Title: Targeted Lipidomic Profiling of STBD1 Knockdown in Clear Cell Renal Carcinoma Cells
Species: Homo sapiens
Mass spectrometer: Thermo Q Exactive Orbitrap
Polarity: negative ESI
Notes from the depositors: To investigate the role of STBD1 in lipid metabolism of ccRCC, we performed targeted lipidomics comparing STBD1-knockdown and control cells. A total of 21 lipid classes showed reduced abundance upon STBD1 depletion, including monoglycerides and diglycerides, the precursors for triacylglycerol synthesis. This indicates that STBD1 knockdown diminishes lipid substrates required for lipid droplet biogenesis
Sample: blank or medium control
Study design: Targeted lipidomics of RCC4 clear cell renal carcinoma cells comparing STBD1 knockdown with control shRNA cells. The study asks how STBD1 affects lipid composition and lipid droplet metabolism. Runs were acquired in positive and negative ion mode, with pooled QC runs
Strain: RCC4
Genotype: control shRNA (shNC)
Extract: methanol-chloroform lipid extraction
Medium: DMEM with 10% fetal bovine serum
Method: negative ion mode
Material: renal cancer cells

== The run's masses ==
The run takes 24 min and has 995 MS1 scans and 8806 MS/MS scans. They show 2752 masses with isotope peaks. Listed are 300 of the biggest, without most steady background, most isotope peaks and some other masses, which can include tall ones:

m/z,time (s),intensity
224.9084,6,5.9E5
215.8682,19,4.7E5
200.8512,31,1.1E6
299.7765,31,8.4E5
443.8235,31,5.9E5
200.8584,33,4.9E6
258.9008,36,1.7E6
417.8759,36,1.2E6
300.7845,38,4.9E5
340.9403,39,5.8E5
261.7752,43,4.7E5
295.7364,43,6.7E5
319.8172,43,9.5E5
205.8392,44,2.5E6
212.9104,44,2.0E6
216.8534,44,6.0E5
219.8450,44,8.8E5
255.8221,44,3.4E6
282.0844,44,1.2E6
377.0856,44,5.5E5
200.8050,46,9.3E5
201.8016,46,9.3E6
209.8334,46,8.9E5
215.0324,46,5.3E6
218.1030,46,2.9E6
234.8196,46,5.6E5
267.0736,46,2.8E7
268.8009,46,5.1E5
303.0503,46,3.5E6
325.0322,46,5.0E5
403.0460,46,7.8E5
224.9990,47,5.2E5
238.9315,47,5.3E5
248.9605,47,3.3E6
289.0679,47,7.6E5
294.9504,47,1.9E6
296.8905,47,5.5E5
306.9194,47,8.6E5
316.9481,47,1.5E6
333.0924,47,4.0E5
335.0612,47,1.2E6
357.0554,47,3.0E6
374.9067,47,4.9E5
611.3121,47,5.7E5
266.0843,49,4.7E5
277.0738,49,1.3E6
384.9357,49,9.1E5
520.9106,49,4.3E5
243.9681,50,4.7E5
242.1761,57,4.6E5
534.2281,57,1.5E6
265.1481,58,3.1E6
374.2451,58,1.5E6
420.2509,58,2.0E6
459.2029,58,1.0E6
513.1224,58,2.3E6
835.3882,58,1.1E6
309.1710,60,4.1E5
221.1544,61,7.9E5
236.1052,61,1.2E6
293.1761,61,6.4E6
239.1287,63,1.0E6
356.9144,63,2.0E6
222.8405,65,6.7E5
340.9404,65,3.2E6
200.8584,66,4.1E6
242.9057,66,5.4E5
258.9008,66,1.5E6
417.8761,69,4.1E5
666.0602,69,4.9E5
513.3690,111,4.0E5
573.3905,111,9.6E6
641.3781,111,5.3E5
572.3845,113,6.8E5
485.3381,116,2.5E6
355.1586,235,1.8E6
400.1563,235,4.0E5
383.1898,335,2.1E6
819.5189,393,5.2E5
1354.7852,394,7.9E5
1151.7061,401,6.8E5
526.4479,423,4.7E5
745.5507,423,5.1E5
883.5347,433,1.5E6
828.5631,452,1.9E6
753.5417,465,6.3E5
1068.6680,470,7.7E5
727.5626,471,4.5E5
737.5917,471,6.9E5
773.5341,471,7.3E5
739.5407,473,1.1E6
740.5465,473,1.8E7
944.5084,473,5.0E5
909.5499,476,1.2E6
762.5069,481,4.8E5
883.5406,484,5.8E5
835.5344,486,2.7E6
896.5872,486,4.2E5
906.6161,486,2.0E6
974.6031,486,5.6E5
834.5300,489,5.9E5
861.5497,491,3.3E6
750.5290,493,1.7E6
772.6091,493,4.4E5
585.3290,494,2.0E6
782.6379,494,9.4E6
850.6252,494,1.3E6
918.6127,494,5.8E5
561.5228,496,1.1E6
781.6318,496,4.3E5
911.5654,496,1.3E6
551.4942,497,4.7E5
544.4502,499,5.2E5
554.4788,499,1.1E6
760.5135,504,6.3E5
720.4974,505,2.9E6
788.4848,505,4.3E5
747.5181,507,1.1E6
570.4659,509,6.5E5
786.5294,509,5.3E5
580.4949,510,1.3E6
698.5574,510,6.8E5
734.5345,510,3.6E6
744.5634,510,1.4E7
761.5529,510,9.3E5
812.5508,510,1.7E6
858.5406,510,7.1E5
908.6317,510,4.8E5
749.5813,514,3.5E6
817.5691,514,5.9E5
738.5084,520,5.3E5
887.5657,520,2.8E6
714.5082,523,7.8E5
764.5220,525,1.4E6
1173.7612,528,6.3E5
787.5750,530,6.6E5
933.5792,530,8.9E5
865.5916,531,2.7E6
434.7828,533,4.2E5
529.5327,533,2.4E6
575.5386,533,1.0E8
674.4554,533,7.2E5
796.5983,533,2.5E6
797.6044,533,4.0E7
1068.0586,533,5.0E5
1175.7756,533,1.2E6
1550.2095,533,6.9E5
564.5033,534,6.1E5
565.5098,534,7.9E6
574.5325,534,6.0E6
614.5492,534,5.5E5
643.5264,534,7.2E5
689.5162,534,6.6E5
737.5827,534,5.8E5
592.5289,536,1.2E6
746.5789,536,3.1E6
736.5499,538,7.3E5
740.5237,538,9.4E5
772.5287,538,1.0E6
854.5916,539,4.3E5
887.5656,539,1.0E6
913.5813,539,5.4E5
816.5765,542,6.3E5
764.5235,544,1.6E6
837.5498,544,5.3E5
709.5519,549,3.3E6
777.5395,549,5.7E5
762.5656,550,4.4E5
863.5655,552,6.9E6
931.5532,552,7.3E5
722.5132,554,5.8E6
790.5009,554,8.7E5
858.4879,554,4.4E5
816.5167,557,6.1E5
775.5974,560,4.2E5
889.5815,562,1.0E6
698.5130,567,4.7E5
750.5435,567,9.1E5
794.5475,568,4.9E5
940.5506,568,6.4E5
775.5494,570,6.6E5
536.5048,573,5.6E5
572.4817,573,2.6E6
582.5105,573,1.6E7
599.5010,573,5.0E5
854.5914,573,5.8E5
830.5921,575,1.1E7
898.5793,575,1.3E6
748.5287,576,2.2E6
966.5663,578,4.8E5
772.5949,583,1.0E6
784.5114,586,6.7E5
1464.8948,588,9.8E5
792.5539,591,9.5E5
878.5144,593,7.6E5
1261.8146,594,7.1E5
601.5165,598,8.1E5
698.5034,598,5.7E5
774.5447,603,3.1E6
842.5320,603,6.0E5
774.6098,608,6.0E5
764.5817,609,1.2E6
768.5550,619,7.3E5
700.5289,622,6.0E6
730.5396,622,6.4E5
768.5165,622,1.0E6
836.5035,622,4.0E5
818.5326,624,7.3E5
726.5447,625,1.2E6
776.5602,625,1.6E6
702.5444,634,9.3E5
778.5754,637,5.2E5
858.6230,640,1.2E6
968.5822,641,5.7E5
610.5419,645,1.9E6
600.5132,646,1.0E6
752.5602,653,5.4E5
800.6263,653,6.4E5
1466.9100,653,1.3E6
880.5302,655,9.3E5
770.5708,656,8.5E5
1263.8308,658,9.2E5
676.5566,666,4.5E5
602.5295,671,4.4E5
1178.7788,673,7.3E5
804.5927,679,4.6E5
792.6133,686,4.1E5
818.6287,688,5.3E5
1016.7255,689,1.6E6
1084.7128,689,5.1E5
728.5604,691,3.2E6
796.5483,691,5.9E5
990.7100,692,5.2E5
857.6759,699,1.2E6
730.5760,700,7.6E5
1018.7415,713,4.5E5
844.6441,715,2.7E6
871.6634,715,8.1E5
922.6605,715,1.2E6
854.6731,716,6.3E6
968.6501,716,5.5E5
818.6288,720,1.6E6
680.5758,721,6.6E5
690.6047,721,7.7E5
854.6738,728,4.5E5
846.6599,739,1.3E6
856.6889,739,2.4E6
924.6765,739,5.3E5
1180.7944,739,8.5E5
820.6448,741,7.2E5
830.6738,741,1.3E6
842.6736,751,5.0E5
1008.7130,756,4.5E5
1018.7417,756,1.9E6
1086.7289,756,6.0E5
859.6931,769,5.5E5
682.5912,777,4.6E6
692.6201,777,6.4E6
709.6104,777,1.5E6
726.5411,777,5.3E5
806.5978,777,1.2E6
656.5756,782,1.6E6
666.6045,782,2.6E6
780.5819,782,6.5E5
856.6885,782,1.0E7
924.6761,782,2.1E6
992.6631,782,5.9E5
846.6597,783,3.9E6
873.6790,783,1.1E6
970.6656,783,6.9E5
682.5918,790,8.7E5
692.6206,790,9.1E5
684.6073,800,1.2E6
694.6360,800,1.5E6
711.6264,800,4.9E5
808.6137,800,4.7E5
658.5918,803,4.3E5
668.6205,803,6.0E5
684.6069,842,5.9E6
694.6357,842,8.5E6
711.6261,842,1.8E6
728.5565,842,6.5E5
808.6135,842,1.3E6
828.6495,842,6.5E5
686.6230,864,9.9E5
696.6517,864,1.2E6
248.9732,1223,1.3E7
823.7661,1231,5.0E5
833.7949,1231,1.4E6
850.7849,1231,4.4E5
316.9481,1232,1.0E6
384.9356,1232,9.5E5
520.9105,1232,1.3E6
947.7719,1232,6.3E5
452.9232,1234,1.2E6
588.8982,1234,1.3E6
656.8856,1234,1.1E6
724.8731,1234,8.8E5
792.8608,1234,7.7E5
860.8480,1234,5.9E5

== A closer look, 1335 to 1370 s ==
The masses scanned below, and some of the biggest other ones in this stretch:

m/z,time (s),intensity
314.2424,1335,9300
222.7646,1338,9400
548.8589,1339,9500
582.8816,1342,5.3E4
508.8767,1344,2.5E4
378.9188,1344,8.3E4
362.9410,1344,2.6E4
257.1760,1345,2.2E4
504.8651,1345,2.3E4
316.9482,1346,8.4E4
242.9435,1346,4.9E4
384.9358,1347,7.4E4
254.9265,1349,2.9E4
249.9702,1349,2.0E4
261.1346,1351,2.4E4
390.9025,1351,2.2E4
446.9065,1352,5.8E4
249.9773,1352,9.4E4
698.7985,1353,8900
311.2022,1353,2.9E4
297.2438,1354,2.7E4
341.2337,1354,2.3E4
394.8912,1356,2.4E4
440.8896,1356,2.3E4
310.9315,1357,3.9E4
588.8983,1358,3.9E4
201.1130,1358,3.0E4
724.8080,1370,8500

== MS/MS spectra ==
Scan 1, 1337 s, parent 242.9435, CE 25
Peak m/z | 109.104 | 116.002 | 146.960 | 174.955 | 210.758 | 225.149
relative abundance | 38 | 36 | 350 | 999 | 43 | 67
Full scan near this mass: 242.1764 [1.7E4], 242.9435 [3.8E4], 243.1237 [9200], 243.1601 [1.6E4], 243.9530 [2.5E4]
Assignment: Likely inorganic or metal-containing ion. A better scan would help confirm this. Estimated probability 0.78.

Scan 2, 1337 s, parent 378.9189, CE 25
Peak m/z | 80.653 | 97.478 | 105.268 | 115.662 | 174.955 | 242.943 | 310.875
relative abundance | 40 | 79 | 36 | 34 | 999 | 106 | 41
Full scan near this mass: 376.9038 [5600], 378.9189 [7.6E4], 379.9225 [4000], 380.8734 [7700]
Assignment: Likely inorganic or metal-containing ion. Estimated probability 0.80.

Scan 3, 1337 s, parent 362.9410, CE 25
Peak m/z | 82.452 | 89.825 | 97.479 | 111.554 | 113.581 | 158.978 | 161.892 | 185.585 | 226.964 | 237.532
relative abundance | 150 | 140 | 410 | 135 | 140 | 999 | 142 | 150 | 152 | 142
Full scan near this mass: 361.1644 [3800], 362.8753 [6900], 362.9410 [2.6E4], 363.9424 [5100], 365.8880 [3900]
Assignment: Likely inorganic or metal-containing ion. A better scan would help confirm this. Estimated probability 0.78.

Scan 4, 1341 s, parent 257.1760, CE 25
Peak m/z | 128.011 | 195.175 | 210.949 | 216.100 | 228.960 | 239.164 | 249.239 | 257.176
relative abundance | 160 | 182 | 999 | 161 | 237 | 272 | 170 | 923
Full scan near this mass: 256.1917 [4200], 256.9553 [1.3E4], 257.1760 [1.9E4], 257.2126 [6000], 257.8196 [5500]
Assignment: Tentative composition C14H25O4-. The spectrum may be mixed.

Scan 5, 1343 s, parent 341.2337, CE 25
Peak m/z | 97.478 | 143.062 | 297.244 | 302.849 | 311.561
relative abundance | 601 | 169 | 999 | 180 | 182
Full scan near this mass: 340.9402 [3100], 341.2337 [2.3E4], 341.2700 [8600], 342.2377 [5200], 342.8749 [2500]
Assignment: Tentative composition C19H33O5-. Much of the strong signal is not assigned to this ion.

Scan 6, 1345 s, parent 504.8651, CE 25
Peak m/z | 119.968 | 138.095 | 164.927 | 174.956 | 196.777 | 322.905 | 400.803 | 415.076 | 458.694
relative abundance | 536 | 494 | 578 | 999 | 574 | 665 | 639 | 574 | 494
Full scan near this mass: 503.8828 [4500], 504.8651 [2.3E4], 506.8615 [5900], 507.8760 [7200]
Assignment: Likely inorganic or metal-containing ion. Estimated probability 0.65.

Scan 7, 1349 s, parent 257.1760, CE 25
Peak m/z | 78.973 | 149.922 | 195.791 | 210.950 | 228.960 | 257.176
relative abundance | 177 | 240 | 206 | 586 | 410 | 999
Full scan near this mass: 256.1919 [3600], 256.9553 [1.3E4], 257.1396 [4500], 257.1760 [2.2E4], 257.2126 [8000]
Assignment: Tentative composition C14H25O4-. Much of the strong signal is not assigned to this ion. The spectrum may be mixed.

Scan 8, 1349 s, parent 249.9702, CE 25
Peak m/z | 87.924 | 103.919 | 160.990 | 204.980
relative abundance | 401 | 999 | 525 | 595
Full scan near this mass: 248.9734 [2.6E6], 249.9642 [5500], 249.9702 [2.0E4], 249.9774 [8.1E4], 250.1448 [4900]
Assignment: Likely inorganic or metal-containing ion. Estimated probability 0.80. The spectrum may be mixed.

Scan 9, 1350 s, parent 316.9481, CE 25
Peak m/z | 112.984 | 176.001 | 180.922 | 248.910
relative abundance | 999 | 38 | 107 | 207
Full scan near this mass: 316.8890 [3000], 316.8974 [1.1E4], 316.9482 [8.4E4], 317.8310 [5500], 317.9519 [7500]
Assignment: Likely inorganic or metal-containing ion. Estimated probability 0.80.

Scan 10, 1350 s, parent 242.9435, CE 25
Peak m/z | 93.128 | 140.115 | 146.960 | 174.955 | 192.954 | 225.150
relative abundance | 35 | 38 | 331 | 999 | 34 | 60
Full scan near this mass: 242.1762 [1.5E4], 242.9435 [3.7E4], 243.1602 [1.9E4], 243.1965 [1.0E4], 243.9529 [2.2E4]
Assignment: Likely inorganic or metal-containing ion. A better scan would help confirm this. Estimated probability 0.78.

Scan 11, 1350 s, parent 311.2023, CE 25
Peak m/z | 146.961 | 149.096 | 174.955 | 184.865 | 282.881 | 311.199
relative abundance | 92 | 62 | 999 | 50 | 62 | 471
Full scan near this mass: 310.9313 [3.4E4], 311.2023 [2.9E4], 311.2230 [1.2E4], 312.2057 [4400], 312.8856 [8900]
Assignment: Tentative composition C21H27O2-. Much of the strong signal is not assigned to this ion. The spectrum may be mixed.

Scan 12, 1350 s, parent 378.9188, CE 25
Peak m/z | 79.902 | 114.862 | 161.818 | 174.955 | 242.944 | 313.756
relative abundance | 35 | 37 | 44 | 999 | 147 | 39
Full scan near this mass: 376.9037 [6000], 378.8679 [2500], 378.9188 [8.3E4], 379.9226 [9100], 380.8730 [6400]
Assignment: Likely inorganic or metal-containing ion. Estimated probability 0.65.

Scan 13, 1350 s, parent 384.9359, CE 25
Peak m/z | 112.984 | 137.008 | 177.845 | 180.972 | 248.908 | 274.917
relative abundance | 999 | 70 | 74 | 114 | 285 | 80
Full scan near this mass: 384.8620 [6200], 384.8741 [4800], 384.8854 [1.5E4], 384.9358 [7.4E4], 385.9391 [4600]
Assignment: Reads as salt cluster ion (C6O6F9Na2-). Estimated probability 0.94.

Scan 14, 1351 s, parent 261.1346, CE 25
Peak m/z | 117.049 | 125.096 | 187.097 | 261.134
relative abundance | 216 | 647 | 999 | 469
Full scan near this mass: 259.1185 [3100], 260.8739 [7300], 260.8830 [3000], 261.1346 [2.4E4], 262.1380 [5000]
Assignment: Tentative composition C12H21O6-. Estimated probability 0.90.
Fragment ions: 187.097 C9H15O4- | 261.134 C12H21O6- (precursor)

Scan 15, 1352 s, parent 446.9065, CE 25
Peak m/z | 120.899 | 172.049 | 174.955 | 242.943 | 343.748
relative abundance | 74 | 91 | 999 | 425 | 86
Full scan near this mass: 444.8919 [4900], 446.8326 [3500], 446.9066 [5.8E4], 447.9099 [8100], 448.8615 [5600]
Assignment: Likely inorganic or metal-containing ion. Estimated probability 0.65.

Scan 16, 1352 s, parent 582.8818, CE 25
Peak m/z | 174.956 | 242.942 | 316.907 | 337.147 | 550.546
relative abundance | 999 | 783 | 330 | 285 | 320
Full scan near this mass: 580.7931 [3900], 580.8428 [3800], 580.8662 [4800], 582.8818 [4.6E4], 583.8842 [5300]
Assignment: Likely inorganic or metal-containing ion. Estimated probability 0.65.

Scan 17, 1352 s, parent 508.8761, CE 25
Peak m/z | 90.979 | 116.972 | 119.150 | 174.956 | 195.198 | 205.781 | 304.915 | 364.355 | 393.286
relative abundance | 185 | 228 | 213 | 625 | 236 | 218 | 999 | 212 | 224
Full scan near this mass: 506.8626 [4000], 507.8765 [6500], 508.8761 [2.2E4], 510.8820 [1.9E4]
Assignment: Likely inorganic or metal-containing ion. Estimated probability 0.65.

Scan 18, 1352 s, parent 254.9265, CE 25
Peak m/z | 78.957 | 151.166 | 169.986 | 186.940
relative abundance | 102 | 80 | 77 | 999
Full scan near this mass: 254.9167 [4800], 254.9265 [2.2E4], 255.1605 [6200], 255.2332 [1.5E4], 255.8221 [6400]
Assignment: Likely inorganic or metal-containing ion. Estimated probability 0.65. The spectrum may be mixed.

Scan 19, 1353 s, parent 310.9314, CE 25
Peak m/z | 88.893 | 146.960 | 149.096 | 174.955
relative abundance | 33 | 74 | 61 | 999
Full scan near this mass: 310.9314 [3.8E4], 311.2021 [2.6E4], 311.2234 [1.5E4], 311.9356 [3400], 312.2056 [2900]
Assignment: Likely inorganic or metal-containing ion. Estimated probability 0.65. The spectrum may be mixed.

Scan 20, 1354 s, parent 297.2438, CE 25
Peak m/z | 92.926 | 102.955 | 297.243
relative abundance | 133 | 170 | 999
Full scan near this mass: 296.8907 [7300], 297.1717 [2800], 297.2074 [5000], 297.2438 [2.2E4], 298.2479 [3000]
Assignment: The ion is C18H33O3-. A better scan would help confirm this.

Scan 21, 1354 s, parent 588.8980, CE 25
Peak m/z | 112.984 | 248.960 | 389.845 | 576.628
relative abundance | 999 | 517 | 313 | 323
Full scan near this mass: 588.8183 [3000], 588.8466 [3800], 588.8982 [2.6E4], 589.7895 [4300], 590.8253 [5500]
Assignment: Likely inorganic or metal-containing ion. Estimated probability 0.65.

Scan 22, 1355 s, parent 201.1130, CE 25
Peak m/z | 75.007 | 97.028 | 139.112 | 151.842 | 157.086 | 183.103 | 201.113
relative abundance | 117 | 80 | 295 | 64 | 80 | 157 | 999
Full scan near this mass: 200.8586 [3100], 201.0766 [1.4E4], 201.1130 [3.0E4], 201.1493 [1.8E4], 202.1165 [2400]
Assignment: Tentative composition C10H17O4-. Estimated probability 0.69. The spectrum may be mixed.
Fragment ions: 139.112 C9H15O- | 183.103 C10H15O3- | 201.113 C10H17O4- (precursor)

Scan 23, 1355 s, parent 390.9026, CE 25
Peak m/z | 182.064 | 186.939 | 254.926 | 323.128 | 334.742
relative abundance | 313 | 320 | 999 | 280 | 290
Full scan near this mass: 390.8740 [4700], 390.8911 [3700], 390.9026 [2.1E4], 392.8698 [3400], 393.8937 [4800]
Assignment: Likely inorganic or metal-containing ion. Estimated probability 0.65.

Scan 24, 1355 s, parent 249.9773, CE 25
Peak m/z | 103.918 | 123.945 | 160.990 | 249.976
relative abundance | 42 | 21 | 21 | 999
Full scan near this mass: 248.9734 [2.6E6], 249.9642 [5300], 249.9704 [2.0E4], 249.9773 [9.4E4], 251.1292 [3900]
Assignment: Likely inorganic or metal-containing ion. A better scan would help confirm this. Estimated probability 0.78.

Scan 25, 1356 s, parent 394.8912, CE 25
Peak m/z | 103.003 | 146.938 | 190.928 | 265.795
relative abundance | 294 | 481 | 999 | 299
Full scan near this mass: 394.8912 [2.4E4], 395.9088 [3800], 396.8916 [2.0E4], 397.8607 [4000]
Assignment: Likely inorganic or metal-containing ion. Estimated probability 0.65.

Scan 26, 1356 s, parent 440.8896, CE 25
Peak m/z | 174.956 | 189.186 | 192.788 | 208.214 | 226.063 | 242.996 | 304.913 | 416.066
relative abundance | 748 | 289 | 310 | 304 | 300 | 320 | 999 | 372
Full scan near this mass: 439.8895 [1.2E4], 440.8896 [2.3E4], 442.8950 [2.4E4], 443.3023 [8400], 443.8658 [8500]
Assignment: Likely inorganic or metal-containing ion. Estimated probability 0.80.

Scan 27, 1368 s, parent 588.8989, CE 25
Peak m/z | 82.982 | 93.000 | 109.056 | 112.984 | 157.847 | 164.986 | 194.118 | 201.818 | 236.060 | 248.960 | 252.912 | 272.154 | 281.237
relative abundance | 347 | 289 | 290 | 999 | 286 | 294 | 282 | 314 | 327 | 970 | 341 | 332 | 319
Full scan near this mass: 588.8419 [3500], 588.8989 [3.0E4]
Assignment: Likely inorganic or metal-containing ion. A better scan would help confirm this. Estimated probability 0.78.

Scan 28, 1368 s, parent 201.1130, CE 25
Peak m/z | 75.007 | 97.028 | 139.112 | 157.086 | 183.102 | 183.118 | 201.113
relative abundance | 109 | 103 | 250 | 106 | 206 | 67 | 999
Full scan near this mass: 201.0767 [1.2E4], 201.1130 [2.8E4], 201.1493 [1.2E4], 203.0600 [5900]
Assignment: Tentative composition C10H17O4-.

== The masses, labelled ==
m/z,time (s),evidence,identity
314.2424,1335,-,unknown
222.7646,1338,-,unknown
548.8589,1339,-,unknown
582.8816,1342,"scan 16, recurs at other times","probably an inorganic or metal-containing ion (perhaps background, or a peak's tail)"
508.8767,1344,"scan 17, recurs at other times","probably an inorganic or metal-containing ion (perhaps background, or a peak's tail)"
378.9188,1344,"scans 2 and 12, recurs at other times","probably an inorganic or metal-containing ion (perhaps background, or a peak's tail)"
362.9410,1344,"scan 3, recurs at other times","probably an inorganic or metal-containing ion (perhaps background, or a peak's tail)"
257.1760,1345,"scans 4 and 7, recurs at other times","tentatively C14H25O4- (the spectrum may be mixed) (perhaps background, or a peak's tail)"
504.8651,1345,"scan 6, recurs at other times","probably an inorganic or metal-containing ion (perhaps background, or a peak's tail)"
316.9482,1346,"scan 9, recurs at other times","probably an inorganic or metal-containing ion (perhaps background, or a peak's tail)"
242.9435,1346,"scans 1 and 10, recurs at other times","probably an inorganic or metal-containing ion (perhaps background, or a peak's tail)"
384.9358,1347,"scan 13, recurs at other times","probably a salt cluster ion (perhaps background, or a peak's tail)"
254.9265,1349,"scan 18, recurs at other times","probably an inorganic or metal-containing ion (perhaps background, or a peak's tail)"
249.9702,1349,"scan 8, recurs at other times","probably an inorganic or metal-containing ion (perhaps background, or a peak's tail)"
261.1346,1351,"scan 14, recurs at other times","tentatively C12H21O6- (perhaps background, or a peak's tail)"
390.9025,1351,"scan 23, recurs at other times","probably an inorganic or metal-containing ion (perhaps background, or a peak's tail)"
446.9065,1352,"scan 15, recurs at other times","probably an inorganic or metal-containing ion (perhaps background, or a peak's tail)"
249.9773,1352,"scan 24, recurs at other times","probably an inorganic or metal-containing ion (perhaps background, or a peak's tail)"
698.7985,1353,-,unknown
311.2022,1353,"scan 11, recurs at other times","tentatively C21H27O2- (the spectrum may be mixed) (perhaps background, or a peak's tail)"
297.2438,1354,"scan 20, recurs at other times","probably C18H33O3- (perhaps background, or a peak's tail)"
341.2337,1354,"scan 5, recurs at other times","tentatively C19H33O5- (the spectrum may be mixed) (perhaps background, or a peak's tail)"
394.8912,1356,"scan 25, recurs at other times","probably an inorganic or metal-containing ion (perhaps background, or a peak's tail)"
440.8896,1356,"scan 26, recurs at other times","probably an inorganic or metal-containing ion (perhaps background, or a peak's tail)"
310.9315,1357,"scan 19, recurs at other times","probably an inorganic or metal-containing ion (perhaps background, or a peak's tail)"
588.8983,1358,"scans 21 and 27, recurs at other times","probably an inorganic or metal-containing ion (perhaps background, or a peak's tail)"
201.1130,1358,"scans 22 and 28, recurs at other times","tentatively C10H17O4- (the spectrum may be mixed) (perhaps background, or a peak's tail)"
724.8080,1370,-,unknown